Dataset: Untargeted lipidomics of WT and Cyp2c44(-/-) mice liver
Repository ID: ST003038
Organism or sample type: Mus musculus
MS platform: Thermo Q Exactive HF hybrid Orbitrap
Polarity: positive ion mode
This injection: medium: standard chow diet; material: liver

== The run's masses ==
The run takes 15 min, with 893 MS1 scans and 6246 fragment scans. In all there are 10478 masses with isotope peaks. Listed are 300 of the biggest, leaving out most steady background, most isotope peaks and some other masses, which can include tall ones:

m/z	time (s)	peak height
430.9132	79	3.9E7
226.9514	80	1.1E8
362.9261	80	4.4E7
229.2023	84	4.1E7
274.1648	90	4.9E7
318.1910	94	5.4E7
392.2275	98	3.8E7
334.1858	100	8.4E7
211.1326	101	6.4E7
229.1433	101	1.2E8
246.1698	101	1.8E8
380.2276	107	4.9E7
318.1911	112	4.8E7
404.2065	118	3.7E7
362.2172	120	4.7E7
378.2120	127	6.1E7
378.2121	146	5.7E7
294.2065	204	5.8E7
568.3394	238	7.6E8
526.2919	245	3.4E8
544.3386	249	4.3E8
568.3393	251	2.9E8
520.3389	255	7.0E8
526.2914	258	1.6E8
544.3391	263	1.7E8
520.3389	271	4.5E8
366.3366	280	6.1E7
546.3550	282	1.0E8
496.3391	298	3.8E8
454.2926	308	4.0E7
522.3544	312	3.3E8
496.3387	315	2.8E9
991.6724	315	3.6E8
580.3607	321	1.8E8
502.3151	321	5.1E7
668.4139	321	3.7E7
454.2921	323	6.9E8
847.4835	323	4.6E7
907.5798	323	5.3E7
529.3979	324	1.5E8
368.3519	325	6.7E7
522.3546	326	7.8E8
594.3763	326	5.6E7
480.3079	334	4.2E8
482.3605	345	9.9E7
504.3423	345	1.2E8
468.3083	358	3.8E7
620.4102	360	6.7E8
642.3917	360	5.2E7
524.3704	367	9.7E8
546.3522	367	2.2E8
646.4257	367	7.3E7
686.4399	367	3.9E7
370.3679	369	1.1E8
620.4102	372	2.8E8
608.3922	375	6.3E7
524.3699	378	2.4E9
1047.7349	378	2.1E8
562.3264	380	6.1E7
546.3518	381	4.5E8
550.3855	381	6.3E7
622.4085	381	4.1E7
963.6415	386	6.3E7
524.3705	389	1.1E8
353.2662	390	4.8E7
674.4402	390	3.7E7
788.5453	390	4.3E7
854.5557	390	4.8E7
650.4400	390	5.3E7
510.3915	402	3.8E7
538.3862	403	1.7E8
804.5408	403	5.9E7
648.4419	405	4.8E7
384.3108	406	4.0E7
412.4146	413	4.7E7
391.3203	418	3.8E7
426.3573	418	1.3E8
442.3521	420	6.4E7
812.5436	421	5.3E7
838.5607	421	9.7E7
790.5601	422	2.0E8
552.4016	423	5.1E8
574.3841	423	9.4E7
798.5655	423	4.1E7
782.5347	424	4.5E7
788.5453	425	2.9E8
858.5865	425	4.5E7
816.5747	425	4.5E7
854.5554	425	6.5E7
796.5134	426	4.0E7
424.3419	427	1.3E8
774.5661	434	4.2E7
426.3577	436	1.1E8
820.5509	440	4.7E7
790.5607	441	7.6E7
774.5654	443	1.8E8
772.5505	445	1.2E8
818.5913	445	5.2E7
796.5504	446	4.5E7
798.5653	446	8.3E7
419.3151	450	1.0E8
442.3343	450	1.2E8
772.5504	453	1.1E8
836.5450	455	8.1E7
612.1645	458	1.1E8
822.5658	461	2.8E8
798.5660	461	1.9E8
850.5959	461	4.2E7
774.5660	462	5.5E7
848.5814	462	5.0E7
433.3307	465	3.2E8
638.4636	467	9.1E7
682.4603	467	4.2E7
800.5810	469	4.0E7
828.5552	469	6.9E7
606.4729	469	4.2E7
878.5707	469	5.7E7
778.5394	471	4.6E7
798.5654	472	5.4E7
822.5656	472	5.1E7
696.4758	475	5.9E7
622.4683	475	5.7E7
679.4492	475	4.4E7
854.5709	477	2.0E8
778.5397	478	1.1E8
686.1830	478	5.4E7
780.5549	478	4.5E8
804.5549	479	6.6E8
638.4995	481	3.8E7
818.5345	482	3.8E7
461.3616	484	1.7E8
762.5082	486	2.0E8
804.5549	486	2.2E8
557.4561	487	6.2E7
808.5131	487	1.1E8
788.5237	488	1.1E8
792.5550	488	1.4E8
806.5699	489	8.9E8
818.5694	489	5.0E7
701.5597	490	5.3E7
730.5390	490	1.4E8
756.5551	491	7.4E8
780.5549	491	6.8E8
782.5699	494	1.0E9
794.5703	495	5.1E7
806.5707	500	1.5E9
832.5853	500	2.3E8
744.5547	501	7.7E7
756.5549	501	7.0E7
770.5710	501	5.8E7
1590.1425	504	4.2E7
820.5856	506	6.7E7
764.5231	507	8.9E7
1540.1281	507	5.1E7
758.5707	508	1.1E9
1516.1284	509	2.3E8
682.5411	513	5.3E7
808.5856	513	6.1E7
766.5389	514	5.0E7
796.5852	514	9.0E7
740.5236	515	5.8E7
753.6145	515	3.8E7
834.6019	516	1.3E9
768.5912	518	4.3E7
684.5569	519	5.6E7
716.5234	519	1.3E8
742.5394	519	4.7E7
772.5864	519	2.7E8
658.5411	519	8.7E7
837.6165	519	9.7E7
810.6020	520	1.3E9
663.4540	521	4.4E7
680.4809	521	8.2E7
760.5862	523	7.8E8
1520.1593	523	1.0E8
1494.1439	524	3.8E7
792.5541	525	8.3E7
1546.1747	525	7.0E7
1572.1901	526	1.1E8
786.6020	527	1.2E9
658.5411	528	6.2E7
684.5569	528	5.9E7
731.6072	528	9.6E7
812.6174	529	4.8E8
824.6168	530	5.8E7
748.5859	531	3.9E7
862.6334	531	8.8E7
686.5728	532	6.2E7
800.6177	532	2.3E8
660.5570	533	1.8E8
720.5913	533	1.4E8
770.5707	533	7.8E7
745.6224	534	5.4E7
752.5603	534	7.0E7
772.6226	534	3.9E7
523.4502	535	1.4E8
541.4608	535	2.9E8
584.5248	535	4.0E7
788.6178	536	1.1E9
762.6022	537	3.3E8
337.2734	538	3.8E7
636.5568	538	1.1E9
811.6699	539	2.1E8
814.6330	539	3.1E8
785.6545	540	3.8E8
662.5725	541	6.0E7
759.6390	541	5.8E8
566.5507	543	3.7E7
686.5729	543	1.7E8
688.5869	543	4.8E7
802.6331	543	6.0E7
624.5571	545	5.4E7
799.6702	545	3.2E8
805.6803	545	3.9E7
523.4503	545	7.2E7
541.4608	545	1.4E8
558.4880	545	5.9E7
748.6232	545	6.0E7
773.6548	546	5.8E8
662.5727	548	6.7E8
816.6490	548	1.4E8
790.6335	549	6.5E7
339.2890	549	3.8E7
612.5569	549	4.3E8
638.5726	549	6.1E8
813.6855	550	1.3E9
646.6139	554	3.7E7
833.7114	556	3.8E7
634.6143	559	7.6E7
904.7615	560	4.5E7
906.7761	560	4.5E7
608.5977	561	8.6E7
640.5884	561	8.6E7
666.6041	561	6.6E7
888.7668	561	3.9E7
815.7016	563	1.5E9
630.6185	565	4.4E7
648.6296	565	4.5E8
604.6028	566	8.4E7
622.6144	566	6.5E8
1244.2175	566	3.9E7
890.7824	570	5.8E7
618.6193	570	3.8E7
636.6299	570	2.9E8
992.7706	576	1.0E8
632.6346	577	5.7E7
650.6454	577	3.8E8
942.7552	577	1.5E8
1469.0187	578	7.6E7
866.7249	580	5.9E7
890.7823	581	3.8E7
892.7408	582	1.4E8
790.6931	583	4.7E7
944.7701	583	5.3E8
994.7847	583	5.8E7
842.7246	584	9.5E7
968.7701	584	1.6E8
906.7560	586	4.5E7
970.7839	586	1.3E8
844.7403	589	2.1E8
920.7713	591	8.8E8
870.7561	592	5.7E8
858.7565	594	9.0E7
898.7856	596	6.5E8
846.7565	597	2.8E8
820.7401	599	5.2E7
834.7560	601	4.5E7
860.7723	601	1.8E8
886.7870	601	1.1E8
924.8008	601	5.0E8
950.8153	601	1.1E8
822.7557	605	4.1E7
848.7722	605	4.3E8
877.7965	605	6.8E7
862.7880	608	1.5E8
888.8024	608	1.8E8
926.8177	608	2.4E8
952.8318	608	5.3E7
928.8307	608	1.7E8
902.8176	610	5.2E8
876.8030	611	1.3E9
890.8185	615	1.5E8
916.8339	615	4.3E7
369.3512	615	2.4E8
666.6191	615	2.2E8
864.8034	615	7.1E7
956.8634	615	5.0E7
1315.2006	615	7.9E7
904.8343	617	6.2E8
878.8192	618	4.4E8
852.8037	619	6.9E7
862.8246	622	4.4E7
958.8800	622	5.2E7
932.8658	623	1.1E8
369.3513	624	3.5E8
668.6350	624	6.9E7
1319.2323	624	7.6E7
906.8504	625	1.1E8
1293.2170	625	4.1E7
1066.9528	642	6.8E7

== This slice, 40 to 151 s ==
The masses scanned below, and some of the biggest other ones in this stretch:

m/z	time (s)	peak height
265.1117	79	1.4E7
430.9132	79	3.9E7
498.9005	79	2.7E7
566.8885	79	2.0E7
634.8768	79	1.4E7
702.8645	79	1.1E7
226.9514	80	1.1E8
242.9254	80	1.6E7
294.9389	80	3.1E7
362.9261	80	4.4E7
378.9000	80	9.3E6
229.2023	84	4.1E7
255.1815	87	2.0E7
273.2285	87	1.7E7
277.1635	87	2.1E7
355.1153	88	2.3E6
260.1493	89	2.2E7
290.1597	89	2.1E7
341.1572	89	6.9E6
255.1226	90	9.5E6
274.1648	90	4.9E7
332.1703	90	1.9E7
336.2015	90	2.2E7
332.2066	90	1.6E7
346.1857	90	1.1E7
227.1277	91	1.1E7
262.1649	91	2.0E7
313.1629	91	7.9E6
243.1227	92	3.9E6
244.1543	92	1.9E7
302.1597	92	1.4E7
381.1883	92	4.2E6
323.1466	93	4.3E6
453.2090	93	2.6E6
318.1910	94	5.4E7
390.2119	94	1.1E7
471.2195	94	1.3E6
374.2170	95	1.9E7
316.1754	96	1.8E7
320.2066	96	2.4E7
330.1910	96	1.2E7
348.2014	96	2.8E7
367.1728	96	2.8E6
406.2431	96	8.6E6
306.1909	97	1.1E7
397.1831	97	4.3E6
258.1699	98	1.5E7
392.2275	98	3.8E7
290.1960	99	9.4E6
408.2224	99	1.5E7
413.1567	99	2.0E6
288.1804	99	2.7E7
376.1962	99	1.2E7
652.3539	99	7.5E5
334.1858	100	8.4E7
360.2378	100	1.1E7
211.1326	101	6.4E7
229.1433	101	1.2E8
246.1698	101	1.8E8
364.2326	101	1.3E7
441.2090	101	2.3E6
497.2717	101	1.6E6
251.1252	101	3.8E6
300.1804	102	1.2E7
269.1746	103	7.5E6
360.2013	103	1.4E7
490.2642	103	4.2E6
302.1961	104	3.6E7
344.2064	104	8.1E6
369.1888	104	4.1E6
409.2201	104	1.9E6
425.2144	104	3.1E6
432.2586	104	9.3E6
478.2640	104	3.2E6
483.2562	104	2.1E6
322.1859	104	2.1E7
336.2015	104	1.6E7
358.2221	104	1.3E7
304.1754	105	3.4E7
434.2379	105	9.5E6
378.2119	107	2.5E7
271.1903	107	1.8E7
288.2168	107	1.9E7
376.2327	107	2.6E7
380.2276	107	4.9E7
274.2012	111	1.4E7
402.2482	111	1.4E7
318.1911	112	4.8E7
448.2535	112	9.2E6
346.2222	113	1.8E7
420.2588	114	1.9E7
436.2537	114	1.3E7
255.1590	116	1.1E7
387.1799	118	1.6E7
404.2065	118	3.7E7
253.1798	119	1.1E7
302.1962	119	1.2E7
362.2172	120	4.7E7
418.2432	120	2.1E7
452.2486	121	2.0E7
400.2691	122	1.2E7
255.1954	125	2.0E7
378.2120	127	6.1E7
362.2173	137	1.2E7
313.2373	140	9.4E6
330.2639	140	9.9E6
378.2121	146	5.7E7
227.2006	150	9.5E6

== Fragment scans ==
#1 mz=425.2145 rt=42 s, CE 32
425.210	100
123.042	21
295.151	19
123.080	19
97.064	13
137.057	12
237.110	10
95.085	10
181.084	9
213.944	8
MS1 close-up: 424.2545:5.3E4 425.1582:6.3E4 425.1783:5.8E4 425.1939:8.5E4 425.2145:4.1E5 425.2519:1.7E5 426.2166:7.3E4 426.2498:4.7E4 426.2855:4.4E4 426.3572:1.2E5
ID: Candidate ion formulas, none certain: C20H34NaO8+, score 0.24. By mass alone: 95.085 C7H11+. The spectrum may be mixed.

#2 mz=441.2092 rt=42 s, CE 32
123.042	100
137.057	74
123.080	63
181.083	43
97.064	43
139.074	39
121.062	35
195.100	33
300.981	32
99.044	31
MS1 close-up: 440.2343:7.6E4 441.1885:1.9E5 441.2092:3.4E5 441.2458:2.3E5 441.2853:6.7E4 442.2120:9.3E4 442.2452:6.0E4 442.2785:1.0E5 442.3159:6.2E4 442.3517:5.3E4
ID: Ion C20H34NaO9+, likely [M+Na]+ of C20H34O9; structure open. Another ion of the same compound would help confirm this. (p = 0.81) The spectrum may be mixed.
Peaks:
- 97.064 C6H9O+
- 99.044 C5H7O2+
- 121.062 C6H10NaO+
- 123.042 C5H8NaO2+
- 137.057 C6H10NaO2+
- 139.074 C8H11O2+
- 181.083 C8H14NaO3+
- 195.100 C9H16NaO3+

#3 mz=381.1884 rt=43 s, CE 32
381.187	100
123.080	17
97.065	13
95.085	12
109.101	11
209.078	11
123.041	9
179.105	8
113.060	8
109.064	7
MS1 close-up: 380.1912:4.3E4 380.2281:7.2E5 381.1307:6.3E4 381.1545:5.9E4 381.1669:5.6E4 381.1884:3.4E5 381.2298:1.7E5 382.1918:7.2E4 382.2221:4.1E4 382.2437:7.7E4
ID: Ion C18H30NaO7+, likely [M+Na]+ of C18H30O7; structure open. (p = 0.81) The spectrum may be mixed.
Peaks:
- 95.085 C7H11+
- 97.065 C6H9O+
- 109.064 C7H9O+
- 109.101 C8H13+
- 113.060 C6H9O2+
- 123.041 C5H8NaO2+
- 179.105 C9H16NaO2+
- 209.078 C9H14NaO4+
- 381.187 C18H30NaO7+ precursor

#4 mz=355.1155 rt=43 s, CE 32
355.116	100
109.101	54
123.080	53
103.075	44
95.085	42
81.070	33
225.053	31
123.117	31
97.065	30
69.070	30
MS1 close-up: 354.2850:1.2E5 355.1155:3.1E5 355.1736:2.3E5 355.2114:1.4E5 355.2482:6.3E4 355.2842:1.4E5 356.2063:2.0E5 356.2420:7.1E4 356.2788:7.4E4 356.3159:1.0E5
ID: Ion formula probably C15H24KO7+. Another ion of the same compound would help confirm this. (p = 0.73) The spectrum may be mixed.
Peaks:
- 69.070 C5H9+
- 81.070 C6H9+
- 95.085 C7H11+
- 97.065 C6H9O+
- 103.075 C5H11O2+
- 109.101 C8H13+
- 225.053 C9H14KO4+
- 355.116 C15H24KO7+ precursor

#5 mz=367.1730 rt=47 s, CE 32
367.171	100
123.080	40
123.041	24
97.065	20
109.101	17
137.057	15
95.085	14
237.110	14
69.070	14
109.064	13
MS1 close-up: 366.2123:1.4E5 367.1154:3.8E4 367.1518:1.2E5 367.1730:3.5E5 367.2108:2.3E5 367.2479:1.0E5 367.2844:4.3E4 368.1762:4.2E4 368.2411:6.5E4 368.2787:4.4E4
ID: Ion C17H28NaO7+, likely [M+Na]+ of C17H28O7; structure open. Another ion of the same compound would help confirm this. (p = 0.74) The spectrum may be mixed.
Peaks:
- 69.070 C5H9+
- 95.085 C7H11+
- 97.065 C6H9O+
- 109.064 C7H9O+
- 109.101 C8H13+
- 123.041 C5H8NaO2+
- 137.057 C6H10NaO2+
- 237.110 C11H18NaO4+
- 367.171 C17H28NaO7+ precursor

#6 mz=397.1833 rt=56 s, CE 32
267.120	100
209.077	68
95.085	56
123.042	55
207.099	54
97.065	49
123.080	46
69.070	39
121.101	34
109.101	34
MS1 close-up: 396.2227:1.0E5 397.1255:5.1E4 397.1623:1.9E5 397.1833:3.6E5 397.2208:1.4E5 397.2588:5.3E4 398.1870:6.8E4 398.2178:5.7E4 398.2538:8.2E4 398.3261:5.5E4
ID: Ion C18H30NaO8+, likely [M+Na]+ of C18H30O8; structure open. This scan alone may not settle the call. (p = 0.86) The spectrum may be mixed.
Peaks:
- 69.070 C5H9+
- 95.085 C7H11+
- 97.065 C6H9O+
- 109.101 C8H13+
- 123.042 C5H8NaO2+
- 207.099 C10H16NaO3+
- 209.077 C9H14NaO4+
- 267.120 C12H20NaO5+

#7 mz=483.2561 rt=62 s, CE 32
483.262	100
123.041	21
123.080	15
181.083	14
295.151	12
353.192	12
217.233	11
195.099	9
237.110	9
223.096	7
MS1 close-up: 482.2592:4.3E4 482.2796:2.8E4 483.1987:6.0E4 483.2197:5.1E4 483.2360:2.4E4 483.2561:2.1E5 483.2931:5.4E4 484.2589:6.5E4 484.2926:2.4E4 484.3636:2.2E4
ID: Candidate ion formulas, none certain: C23H40NaO9+, score 0.08.

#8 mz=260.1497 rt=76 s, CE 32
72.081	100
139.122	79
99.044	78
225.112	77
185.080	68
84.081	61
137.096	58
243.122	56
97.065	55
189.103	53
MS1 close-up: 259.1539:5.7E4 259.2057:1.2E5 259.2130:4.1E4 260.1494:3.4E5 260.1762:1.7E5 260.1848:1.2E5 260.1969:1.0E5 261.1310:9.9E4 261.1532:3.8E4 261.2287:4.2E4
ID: Ion formula probably C12H22NO5+. (p = 0.80) The spectrum may be mixed.
Peaks:
- 72.081 C4H10N+
- 84.081 C5H10N+
- 97.065 C6H9O+
- 99.044 C5H7O2+
- 137.096 C9H13O+
- 185.080 C9H13O4+ (loss of C3H9NO)
- 225.112 C12H17O4+ (loss of H2O + NH3)
- 243.122 C12H19O5+ (loss of NH3)

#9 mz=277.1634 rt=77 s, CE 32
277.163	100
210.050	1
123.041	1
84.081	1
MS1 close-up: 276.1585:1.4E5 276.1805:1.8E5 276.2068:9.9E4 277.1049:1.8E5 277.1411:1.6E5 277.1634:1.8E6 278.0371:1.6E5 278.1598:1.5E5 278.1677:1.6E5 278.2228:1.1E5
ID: Ion formula probably C12H22N4NaO2+. Another ion of the same compound would help confirm this.

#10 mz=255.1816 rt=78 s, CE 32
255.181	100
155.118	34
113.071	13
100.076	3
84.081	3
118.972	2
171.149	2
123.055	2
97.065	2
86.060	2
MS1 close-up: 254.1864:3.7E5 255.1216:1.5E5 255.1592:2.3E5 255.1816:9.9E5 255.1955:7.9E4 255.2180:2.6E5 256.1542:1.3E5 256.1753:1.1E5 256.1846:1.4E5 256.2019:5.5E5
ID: Ion C12H23N4O2+, likely [M+H]+ of C12H22N4O2; structure open. (p = 0.75).
Structure candidates for C12H22N4O2 [M+H]+, most likely first:
- O=C1NCCCN1CCCCN1CCCNC1=O (in silico) 0.13
- none of these 0.87
Peaks:
- 84.081 C5H10N+
- 86.060 C4H8NO+
- 97.065 C6H9O+
- 100.076 C5H10NO+
- 113.071 C5H9N2O+
- 123.055 C6H7N2O+
- 155.118 C8H15N2O+
- 171.149 C9H19N2O+ (loss of C3H4N2O)
- 255.181 C12H23N4O2+ precursor

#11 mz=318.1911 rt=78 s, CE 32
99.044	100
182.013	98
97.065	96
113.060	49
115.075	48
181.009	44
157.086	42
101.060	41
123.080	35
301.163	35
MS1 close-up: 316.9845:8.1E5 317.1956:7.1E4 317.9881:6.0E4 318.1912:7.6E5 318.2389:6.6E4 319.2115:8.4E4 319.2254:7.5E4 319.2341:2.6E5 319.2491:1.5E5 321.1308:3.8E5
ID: Ion formula probably C15H28NO6+. (p = 0.80).
Peaks:
- 97.065 C6H9O+
- 99.044 C5H7O2+
- 101.060 C5H9O2+
- 113.060 C6H9O2+
- 115.075 C6H11O2+
- 157.086 C8H13O3+
- 301.163 C15H25O6+ (loss of NH3)

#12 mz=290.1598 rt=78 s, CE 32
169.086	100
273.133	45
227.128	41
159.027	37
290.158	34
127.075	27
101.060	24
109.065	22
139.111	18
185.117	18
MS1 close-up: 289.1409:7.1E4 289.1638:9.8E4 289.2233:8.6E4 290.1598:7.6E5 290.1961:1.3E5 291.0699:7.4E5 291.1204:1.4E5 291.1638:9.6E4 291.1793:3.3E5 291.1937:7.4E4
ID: Composition C13H24NO6+; not identified further. (p = 0.96).
Peaks:
- 101.060 C5H9O2+
- 109.065 C7H9O+
- 127.075 C7H11O2+
- 139.111 C9H15O+
- 159.027 C6H7O5+
- 169.086 C9H13O3+
- 185.117 C10H17O3+
- 227.128 C12H19O4+ (loss of CH5NO2)
- 273.133 C13H21O6+ (loss of NH3)
- 290.158 C13H24NO6+ precursor

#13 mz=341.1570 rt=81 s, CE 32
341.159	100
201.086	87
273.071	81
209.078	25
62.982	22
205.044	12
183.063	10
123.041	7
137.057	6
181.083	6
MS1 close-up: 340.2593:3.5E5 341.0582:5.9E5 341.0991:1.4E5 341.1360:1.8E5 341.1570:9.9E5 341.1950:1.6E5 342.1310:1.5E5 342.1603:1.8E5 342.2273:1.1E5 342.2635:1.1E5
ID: Ion formula probably C15H26NaO7+. This scan alone may not settle the call. Much of the strong signal is not assigned to this ion. The spectrum may be mixed.

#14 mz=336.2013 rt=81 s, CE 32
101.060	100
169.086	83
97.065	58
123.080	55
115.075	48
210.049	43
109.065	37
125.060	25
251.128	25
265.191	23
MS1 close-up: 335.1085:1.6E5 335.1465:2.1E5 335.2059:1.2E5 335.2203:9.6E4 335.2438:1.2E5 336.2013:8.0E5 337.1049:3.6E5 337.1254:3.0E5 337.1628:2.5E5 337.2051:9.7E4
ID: Ion C15H30NO7+, likely [M+NH4]+ of C15H26O7; structure open. (p = 0.85).
Peaks:
- 97.065 C6H9O+
- 101.060 C5H9O2+
- 109.065 C7H9O+
- 115.075 C6H11O2+
- 125.060 C7H9O2+
- 169.086 C9H13O3+
- 251.128 C14H19O4+

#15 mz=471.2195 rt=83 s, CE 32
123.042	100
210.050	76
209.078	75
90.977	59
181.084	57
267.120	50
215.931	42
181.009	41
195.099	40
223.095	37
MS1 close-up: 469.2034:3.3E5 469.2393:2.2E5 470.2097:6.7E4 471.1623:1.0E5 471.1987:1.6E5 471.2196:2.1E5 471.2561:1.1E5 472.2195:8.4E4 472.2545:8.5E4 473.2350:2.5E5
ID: No annotation. The spectrum may be mixed.

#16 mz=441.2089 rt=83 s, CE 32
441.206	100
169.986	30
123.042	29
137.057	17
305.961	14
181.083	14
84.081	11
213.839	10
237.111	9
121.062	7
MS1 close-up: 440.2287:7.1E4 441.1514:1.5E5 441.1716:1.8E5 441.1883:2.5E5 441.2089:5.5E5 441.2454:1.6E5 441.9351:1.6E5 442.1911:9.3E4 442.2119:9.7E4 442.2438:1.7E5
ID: By mass alone: 84.081 C5H10N+. Commonly read as 84.081 (lysine or pipecolate immonium), though other structures fit. The spectrum may be mixed.

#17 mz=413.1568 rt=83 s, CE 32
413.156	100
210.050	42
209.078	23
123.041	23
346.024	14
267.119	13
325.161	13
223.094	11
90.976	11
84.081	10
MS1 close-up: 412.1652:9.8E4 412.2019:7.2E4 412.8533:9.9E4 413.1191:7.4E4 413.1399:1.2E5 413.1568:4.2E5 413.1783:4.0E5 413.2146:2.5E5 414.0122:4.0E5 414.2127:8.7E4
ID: This mass peaks at the same time as that of scan 6, and the two masses fit one molecule, C18H30O8, as [M+Na]+ there and [M+K]+ here. From this scan alone: By mass alone: 84.081 C5H10N+. Commonly read as 84.081 (lysine or pipecolate immonium), though other structures fit. The spectrum may be mixed.

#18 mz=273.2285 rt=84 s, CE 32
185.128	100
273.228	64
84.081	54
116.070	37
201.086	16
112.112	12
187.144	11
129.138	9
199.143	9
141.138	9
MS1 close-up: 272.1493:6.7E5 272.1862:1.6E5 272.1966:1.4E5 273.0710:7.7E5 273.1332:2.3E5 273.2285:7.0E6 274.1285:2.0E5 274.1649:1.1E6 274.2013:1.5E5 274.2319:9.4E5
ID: Ion C13H29N4O2+, likely [M+H]+ of C13H28N4O2; structure open. (p = 0.74).
Peaks:
- 84.081 C5H10N+
- 112.112 C7H14N+
- 116.070 C5H10NO2+
- 129.138 C7H17N2+
- 141.138 C8H17N2+
- 185.128 C9H17N2O2+ (loss of C4H12N2)
- 187.144 C9H19N2O2+ (loss of C4H10N2)
- 199.143 C10H19N2O2+ (loss of C3H10N2)
- 273.228 C13H29N4O2+ precursor

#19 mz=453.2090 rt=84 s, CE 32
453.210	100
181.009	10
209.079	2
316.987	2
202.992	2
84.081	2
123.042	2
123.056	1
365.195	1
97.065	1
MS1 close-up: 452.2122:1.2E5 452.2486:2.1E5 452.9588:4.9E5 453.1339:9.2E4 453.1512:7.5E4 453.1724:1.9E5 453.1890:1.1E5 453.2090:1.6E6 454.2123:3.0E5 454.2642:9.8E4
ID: By mass alone: 84.081 C5H10N+. Commonly read as 84.081 (lysine or pipecolate immonium), though other structures fit.

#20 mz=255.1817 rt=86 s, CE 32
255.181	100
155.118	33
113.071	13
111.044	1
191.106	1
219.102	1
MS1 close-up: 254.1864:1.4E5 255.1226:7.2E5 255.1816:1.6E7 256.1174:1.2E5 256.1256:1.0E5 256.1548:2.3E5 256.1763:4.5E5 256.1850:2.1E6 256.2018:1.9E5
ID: Ion C12H23N4O2+, likely [M+H]+ of C12H22N4O2; structure open. (p = 0.75).
Structure candidates for C12H22N4O2 [M+H]+, most likely first:
- O=C1NCCCN1CCCCN1CCCNC1=O (in silico) 0.14
- CN1CCN(CCCCN2CCN(C)C2=O)C1=O (in silico) 0.03
- none of these 0.83
Peaks:
- 113.071 C5H9N2O+
- 155.118 C8H15N2O+
- 255.181 C12H23N4O2+ precursor

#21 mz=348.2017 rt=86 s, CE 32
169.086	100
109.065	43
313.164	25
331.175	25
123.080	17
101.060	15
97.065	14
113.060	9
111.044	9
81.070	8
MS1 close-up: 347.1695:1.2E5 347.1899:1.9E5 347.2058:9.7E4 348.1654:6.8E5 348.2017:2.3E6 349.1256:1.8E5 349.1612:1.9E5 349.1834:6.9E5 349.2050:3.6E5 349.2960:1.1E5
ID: Ion C16H30NO7+, likely [M+NH4]+ of C16H26O7; structure open. (p = 0.94).
Peaks:
- 81.070 C6H9+
- 97.065 C6H9O+
- 101.060 C5H9O2+
- 109.065 C7H9O+
- 111.044 C6H7O2+
- 113.060 C6H9O2+
- 169.086 C9H13O3+
- 313.164 C16H25O6+ (loss of H2O + NH3)
- 331.175 C16H27O7+ (loss of NH3)

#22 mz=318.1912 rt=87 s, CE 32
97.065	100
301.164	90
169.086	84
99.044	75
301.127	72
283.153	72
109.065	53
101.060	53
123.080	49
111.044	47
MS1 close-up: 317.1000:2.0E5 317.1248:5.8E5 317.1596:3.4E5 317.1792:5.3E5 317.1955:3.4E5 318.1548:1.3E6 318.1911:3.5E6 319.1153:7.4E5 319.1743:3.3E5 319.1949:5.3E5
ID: Ion C15H28NO6+, likely [M+NH4]+ of C15H24O6; structure open. (p = 0.94).
Structure candidates for C15H24O6 [M+NH4]+, most likely first:
- C=CCOC1C(C2COC(C)(C)O2)OC2OC(C)(C)OC21 0.06
- OCC1OC2CC3OC4CCCOC4CC3OC2CC1O 0.04
- none of these 0.90
Peaks:
- 97.065 C6H9O+
- 99.044 C5H7O2+
- 101.060 C5H9O2+
- 109.065 C7H9O+
- 111.044 C6H7O2+
- 169.086 C9H13O3+
- 283.153 C15H23O5+ (loss of H2O + NH3)
- 301.164 C15H25O6+ (loss of NH3)

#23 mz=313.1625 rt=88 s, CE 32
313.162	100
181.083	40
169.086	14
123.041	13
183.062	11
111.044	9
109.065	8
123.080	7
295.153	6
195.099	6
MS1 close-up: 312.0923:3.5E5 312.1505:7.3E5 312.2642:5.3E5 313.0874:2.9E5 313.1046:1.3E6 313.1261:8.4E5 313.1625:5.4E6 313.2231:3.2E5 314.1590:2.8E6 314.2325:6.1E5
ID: Ion C14H26NaO6+, likely [M+Na]+ of C14H26O6; structure open. This scan alone may not settle the call. (p = 0.74).
Peaks:
- 109.065 C7H9O+
- 111.044 C6H7O2+
- 123.041 C5H8NaO2+
- 169.086 C9H13O3+
- 181.083 C8H14NaO3+
- 183.062 C7H12NaO4+
- 195.099 C9H16NaO3+
- 295.153 C14H24NaO5+ (loss of H2O)
- 313.162 C14H26NaO6+ precursor

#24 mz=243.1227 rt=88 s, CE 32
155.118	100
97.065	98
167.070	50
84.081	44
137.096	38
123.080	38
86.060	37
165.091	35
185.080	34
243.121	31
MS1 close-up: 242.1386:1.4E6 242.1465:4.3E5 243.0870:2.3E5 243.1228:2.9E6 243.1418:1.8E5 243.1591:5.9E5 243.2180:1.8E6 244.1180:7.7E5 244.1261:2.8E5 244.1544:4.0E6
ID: Neutral losses: C6H10O4 to 97.065. By mass alone: 86.060 C4H8NO+, 84.081 C5H10N+. Commonly read as 84.081 (lysine or pipecolate immonium), though other structures fit.

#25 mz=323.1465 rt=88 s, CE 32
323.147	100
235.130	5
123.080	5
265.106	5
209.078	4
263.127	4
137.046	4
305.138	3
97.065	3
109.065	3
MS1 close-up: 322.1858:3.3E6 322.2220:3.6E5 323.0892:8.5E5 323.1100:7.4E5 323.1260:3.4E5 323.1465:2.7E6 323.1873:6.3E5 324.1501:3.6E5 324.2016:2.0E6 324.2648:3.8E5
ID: Comes out with scan 22, and together they fit one molecule, C15H24O6, as [M+NH4]+ there and [M+Na]+ here. So this ion is probably C15H24NaO6+.
Peaks:
- 97.065 C6H9O+
- 109.065 C7H9O+
- 209.078 C9H14NaO4+
- 235.130 C12H20NaO3+ (loss of C3H4O3)
- 323.147 C15H24NaO6+ precursor

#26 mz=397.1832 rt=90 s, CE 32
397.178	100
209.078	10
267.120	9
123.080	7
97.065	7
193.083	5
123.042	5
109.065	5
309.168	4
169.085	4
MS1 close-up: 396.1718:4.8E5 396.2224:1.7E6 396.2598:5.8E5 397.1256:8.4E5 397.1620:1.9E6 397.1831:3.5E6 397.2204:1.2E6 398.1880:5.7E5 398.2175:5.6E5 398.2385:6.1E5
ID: No annotation. The spectrum may be mixed.

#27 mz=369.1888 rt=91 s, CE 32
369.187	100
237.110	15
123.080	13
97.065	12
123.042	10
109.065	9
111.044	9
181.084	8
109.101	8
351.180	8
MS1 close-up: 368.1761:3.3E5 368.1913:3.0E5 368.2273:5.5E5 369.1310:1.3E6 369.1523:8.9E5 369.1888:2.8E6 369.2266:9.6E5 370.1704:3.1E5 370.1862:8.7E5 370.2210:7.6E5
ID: Ion formula probably C17H30NaO7+. This spectrum alone may not be enough to confirm it. (p = 0.50) The spectrum may be mixed.
Peaks:
- 97.065 C6H9O+
- 109.065 C7H9O+
- 109.101 C8H13+
- 111.044 C6H7O2+
- 123.042 C5H8NaO2+
- 181.084 C8H14NaO3+
- 237.110 C11H18NaO4+
- 369.187 C17H30NaO7+ precursor

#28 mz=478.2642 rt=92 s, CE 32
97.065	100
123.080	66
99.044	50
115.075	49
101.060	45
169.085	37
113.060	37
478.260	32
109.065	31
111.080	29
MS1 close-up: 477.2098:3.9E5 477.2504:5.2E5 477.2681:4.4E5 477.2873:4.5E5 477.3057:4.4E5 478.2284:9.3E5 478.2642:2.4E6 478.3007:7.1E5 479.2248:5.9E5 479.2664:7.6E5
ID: Candidate ion formulas, none certain: C22H40NO10+, score 0.57. If right, neutral C22H36O10, [M+NH4]+. Under C22H40NO10+: assigned product ions: 169.085 C9H13O3+, 115.075 C6H11O2+, 113.060 C6H9O2+, 111.080 C7H11O+, 109.065 C7H9O+, 101.060 C5H9O2+, 99.044 C5H7O2+, 97.065 C6H9O+.

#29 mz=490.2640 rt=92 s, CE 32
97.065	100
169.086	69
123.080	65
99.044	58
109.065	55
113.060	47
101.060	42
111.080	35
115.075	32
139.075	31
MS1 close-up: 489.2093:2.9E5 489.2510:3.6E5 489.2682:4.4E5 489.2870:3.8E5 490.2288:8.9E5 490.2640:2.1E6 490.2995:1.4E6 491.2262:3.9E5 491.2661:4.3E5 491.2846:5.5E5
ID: Ion formula probably C23H40NO10+. (p = 0.57) The spectrum may be mixed.
Peaks:
- 97.065 C6H9O+
- 99.044 C5H7O2+
- 101.060 C5H9O2+
- 109.065 C7H9O+
- 111.080 C7H11O+
- 113.060 C6H9O2+
- 115.075 C6H11O2+
- 139.075 C8H11O2+
- 169.086 C9H13O3+

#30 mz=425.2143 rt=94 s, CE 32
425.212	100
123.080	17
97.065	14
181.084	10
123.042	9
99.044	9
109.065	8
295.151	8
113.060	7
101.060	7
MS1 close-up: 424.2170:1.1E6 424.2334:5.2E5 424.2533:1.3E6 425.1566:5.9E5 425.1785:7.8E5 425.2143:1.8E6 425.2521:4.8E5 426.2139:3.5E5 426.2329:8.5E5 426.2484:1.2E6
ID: Ion C20H34NaO8+, likely [M+Na]+ of C20H34O8; structure open. This scan alone may not settle the call. (p = 0.72) The spectrum may be mixed.
Peaks:
- 97.065 C6H9O+
- 99.044 C5H7O2+
- 101.060 C5H9O2+
- 109.065 C7H9O+
- 113.060 C6H9O2+
- 123.042 C5H8NaO2+
- 181.084 C8H14NaO3+
- 295.151 C14H24NaO5+
- 425.212 C20H34NaO8+ precursor

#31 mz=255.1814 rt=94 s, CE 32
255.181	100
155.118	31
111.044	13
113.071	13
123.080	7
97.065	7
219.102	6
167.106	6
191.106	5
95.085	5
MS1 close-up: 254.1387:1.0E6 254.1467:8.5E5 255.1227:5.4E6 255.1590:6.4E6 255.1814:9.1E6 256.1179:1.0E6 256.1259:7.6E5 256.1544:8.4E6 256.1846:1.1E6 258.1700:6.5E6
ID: Ion C12H23N4O2+, likely [M+H]+ of C12H22N4O2; structure open. (p = 0.74) The spectrum may be mixed.
Structure candidates for C12H22N4O2 [M+H]+, most likely first:
- O=C1NCCCN1CCCCN1CCCNC1=O (in silico) 0.14
- CN1CCN(CCCCN2CCN(C)C2=O)C1=O (in silico) 0.03
- none of these 0.83
Peaks:
- 95.085 C7H11+
- 97.065 C6H9O+
- 111.044 C6H7O2+
- 113.071 C5H9N2O+
- 155.118 C8H15N2O+
- 167.106 C10H15O2+ (loss of C2H8N4)
- 191.106 C10H13N3O+•
- 255.181 C12H23N4O2+ precursor

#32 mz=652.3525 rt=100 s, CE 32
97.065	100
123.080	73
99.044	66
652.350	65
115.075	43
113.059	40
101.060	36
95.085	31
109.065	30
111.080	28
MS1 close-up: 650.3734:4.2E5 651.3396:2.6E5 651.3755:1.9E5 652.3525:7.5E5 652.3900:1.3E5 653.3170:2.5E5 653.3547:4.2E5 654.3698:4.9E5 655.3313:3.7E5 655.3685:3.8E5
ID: Candidate ion formulas, none certain: C30H54NO14+, score 0.11. By mass alone: 95.085 C7H11+.

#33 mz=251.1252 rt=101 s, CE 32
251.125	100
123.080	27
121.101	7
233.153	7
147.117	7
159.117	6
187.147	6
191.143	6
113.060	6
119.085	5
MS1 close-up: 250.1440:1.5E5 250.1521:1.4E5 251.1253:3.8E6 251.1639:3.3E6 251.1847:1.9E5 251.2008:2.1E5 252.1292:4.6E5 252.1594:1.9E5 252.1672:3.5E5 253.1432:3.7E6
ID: Ion C12H20NaO4+, likely [M+Na]+ of C12H20O4; structure open. Another ion of the same compound would help confirm this. (p = 0.90).
Peaks:
- 113.060 C6H9O2+
- 119.085 C9H11+
- 147.117 C11H15+
- 159.117 C12H15+
- 251.125 C12H20NaO4+ precursor

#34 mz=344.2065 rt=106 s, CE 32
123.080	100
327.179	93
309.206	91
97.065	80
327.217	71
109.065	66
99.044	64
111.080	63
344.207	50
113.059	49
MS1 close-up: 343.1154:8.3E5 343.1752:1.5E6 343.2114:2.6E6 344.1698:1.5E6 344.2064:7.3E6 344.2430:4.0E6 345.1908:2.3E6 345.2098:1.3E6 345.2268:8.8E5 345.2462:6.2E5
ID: Ion C17H30NO6+, likely [M+NH4]+ of C17H26O6; structure open. (p = 0.88).
Peaks:
- 97.065 C6H9O+
- 99.044 C5H7O2+
- 109.065 C7H9O+
- 111.080 C7H11O+
- 113.059 C6H9O2+
- 327.179 C17H27O6+ (loss of NH3)
- 344.207 C17H30NO6+ precursor

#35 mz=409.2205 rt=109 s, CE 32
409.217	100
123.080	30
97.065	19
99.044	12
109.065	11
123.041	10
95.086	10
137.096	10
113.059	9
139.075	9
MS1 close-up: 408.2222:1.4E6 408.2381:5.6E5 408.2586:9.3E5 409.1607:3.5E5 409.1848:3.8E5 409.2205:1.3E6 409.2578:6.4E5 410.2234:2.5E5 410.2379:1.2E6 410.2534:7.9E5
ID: Ion formula probably C20H34NaO7+. (p = 0.65) The spectrum may be mixed.
Peaks:
- 95.086 C7H11+
- 97.065 C6H9O+
- 99.044 C5H7O2+
- 109.065 C7H9O+
- 113.059 C6H9O2+
- 123.041 C5H8NaO2+
- 137.096 C9H13O+
- 139.075 C8H11O2+
- 409.217 C20H34NaO7+ precursor

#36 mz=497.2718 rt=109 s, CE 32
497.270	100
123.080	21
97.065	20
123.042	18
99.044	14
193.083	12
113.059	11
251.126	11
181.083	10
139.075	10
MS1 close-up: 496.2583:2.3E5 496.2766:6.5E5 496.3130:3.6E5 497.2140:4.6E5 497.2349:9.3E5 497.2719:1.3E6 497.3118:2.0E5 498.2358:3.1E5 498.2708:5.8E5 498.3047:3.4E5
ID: Candidate ion formulas, none certain: C24H42NaO9+, score 0.31. The spectrum may be mixed.

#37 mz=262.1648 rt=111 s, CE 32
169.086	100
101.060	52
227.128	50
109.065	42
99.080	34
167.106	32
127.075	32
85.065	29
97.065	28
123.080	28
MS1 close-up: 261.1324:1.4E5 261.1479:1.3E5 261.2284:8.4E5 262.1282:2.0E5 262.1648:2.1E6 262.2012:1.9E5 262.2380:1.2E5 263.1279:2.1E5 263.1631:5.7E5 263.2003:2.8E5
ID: Composition C12H24NO5+; not identified further. (p = 1.00).
Peaks:
- 85.065 C5H9O+
- 97.065 C6H9O+
- 99.080 C6H11O+
- 101.060 C5H9O2+
- 109.065 C7H9O+
- 127.075 C7H11O2+
- 167.106 C10H15O2+
- 169.086 C9H13O3+
- 227.128 C12H19O4+ (loss of H2O + NH3)

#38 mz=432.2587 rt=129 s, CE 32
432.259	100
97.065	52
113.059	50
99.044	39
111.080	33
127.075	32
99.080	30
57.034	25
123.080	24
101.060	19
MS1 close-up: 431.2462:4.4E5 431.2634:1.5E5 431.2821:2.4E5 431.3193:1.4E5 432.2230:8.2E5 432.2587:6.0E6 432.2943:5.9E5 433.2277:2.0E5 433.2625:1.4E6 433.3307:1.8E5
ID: Ion C21H38NO8+, likely [M+NH4]+ of C21H34O8; structure open. (p = 0.79).
Peaks:
- 57.034 C3H5O+
- 97.065 C6H9O+
- 99.044 C5H7O2+
- 99.080 C6H11O+
- 101.060 C5H9O2+
- 111.080 C7H11O+
- 113.059 C6H9O2+
- 127.075 C7H11O2+
- 432.259 C21H38NO8+ precursor

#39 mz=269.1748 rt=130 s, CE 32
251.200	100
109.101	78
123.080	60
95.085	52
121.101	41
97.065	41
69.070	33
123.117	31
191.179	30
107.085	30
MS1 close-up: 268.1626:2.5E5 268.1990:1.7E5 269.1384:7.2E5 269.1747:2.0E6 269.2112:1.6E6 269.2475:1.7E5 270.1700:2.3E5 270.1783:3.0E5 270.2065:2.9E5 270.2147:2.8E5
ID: Composition C15H25O4+; not identified further. (p = 1.00) The spectrum may be mixed.
Peaks:
- 69.070 C5H9+
- 95.085 C7H11+
- 97.065 C6H9O+
- 107.085 C8H11+
- 109.101 C8H13+
- 191.179 C14H23+ (loss of CH2O4)

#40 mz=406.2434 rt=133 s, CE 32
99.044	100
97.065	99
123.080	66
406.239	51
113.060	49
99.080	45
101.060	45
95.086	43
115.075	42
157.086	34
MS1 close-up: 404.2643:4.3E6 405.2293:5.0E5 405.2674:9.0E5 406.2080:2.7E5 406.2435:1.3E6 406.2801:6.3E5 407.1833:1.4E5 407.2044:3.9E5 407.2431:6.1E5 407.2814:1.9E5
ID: Candidate ion formulas, none certain: C19H36NO8+, score 0.68. Under C19H36NO8+: assigned ions: 157.086 C8H13O3+, 115.075 C6H11O2+, 113.060 C6H9O2+, 101.060 C5H9O2+, 99.080 C6H11O+, 99.044 C5H7O2+, 97.065 C6H9O+, 95.086 C7H11+.

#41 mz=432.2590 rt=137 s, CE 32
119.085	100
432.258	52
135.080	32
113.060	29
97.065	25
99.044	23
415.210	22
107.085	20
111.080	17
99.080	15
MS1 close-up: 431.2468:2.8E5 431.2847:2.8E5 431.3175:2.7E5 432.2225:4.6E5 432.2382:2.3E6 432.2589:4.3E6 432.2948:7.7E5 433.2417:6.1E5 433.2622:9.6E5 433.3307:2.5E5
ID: Ion formula probably C21H38NO8+. This scan alone may not settle the call. (p = 0.81).
Peaks:
- 97.065 C6H9O+
- 99.044 C5H7O2+
- 99.080 C6H11O+
- 107.085 C8H11+
- 111.080 C7H11O+
- 113.060 C6H9O2+
- 119.085 C9H11+
- 135.080 C9H11O+
- 432.258 C21H38NO8+ precursor

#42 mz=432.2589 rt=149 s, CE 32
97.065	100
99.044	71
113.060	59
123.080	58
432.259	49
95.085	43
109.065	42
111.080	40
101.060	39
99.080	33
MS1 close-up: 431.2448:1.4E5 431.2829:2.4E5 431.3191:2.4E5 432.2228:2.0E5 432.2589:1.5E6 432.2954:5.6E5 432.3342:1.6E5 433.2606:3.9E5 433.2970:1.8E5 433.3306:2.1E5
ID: Ion C21H38NO8+, likely [M+NH4]+ of C21H34O8; structure open. (p = 0.80).
Peaks:
- 95.085 C7H11+
- 97.065 C6H9O+
- 99.044 C5H7O2+
- 99.080 C6H11O+
- 101.060 C5H9O2+
- 109.065 C7H9O+
- 111.080 C7H11O+
- 113.060 C6H9O2+
- 432.259 C21H38NO8+ precursor

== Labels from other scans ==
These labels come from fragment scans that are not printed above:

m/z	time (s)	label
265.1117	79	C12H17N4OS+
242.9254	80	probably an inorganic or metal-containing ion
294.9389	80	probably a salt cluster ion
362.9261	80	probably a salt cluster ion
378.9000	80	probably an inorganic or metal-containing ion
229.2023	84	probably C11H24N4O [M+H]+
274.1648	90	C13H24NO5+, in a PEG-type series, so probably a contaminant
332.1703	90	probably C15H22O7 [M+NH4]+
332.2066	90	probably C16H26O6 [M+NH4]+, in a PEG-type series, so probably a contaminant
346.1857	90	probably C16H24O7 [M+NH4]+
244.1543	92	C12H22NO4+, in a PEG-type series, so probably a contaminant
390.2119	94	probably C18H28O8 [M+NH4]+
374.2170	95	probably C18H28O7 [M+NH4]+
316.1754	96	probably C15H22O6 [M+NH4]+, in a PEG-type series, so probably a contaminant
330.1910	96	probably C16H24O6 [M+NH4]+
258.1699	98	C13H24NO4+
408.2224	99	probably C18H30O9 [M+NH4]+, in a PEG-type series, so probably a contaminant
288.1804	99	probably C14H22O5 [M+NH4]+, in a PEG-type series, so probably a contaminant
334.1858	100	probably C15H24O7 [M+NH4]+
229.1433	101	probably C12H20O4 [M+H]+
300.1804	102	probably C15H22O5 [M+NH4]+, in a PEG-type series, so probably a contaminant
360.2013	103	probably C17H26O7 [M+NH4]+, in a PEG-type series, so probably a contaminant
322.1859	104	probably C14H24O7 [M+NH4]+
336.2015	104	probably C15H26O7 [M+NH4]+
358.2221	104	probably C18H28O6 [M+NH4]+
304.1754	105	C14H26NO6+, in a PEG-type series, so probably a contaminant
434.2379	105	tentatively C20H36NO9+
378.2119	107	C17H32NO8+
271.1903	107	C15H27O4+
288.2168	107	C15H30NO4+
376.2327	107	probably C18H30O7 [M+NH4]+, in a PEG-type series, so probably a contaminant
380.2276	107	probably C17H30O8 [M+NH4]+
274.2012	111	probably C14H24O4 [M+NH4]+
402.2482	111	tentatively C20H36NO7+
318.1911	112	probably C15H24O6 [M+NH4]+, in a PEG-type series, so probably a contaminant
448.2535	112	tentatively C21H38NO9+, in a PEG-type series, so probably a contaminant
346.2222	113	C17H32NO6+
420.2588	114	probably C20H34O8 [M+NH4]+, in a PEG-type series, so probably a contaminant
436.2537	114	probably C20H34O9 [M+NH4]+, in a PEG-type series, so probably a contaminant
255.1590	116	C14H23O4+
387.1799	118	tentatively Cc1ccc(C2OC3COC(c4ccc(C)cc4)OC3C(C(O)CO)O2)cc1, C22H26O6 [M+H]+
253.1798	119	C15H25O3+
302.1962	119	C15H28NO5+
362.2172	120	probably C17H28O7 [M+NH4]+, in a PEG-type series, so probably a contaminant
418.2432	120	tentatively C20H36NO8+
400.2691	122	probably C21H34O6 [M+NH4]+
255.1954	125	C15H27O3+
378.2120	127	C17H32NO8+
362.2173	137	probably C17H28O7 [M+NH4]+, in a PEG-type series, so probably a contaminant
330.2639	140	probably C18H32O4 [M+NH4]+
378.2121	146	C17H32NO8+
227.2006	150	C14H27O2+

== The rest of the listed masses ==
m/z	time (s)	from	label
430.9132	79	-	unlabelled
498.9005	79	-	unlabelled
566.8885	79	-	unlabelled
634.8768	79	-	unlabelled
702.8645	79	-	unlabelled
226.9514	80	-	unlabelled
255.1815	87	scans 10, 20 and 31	probably C12H22N4O2 [M+H]+
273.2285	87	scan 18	probably C13H28N4O2 [M+H]+
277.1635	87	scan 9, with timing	probably [M+Na]+ of the molecule that gives 255.1815 (C12H22N4O2)
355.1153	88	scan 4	tentatively C15H24KO7+ (the spectrum may be mixed)
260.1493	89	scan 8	tentatively C12H22NO5+ (the spectrum may be mixed), in a PEG-type series, so probably a contaminant
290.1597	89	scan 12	C13H24NO6+
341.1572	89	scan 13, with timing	probably [M+Na]+ of the molecule that gives 336.2015 (C15H26O7)
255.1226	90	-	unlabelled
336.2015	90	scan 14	probably C15H26O7 [M+NH4]+
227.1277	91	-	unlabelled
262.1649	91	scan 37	C12H24NO5+
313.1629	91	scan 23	probably C14H26O6 [M+Na]+
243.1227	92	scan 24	unlabelled
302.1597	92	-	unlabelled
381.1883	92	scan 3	probably C18H30O7 [M+Na]+ (the spectrum may be mixed)
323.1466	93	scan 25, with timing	probably [M+Na]+ of the molecule that gives 318.1910 (C15H24O6), in a PEG-type series, so probably a contaminant
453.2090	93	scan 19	unlabelled
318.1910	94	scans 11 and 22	probably C15H24O6 [M+NH4]+, in a PEG-type series, so probably a contaminant
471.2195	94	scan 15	unlabelled
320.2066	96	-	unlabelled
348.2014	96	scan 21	probably C16H26O7 [M+NH4]+, in a PEG-type series, so probably a contaminant
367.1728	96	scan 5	probably C17H28O7 [M+Na]+ (the spectrum may be mixed)
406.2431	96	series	likely an ethoxylated polymer, in a series with steps of C2H4O
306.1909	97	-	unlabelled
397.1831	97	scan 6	probably C18H30O8 [M+Na]+ (the spectrum may be mixed)
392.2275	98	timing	probably [M+NH4]+ of the molecule that gives 397.1831 (C18H30O8)
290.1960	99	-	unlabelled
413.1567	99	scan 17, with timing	probably [M+K]+ of the molecule that gives 397.1831 (C18H30O8)
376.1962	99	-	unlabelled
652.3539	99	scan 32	unlabelled
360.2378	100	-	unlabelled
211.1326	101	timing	probably [M+H-H2O]+ of the molecule that gives 229.1433 (C12H20O4)
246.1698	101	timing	probably [M+NH4]+ of the molecule that gives 229.1433 (C12H20O4)
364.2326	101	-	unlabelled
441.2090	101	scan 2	probably C20H34O9 [M+Na]+ (the spectrum may be mixed)
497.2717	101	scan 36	unlabelled
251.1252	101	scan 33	probably C12H20O4 [M+Na]+
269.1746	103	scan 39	C15H25O4+ (the spectrum may be mixed)
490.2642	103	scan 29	tentatively C23H40NO10+ (the spectrum may be mixed)
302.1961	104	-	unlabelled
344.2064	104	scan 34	probably C17H26O6 [M+NH4]+, in a PEG-type series, so probably a contaminant
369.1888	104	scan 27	tentatively C17H30NaO7+ (the spectrum may be mixed)
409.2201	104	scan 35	tentatively C20H34NaO7+ (the spectrum may be mixed)
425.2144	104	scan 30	probably C20H34O8 [M+Na]+ (the spectrum may be mixed)
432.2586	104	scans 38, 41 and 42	probably C21H34O8 [M+NH4]+, in a PEG-type series, so probably a contaminant
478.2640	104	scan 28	unlabelled
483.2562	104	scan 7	unlabelled
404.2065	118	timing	probably [M+NH4]+ of the molecule that gives 387.1799 (C22H26O6)
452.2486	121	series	likely an ethoxylated polymer, in a series with steps of C2H4O
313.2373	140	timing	probably [M+H]+ of the molecule that gives 330.2639 (C18H32O4)

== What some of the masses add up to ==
- At 87 s, 2 masses probably come from one molecule, C12H22N4O2: 255.1815 [M+H]+ and 277.1635 [M+Na]+.
- At 90 s, 2 masses probably come from one molecule, C15H26O7: 336.2015 [M+NH4]+ and 341.1572 [M+Na]+.
- At 94 s, 2 masses probably come from one molecule, C15H24O6, in a PEG-type series, so probably a contaminant: 318.1910 [M+NH4]+ and 323.1466 [M+Na]+.
- At 97 s, 3 masses probably come from one molecule, C18H30O8: 397.1831 [M+Na]+, 392.2275 [M+NH4]+ and 413.1567 [M+K]+.
- At 101 s, 3 masses probably come from one molecule, C12H20O4: 229.1433 [M+H]+, 246.1698 [M+NH4]+ and 211.1326 [M+H-H2O]+.
- At 118 s, 2 masses probably come from one molecule, tentatively Cc1ccc(C2OC3COC(c4ccc(C)cc4)OC3C(C(O)CO)O2)cc1 (C22H26O6): 387.1799 [M+H]+ and 404.2065 [M+NH4]+.
- At 140 s, 2 masses probably come from one molecule, C18H32O4: 330.2639 [M+NH4]+ and 313.2373 [M+H]+.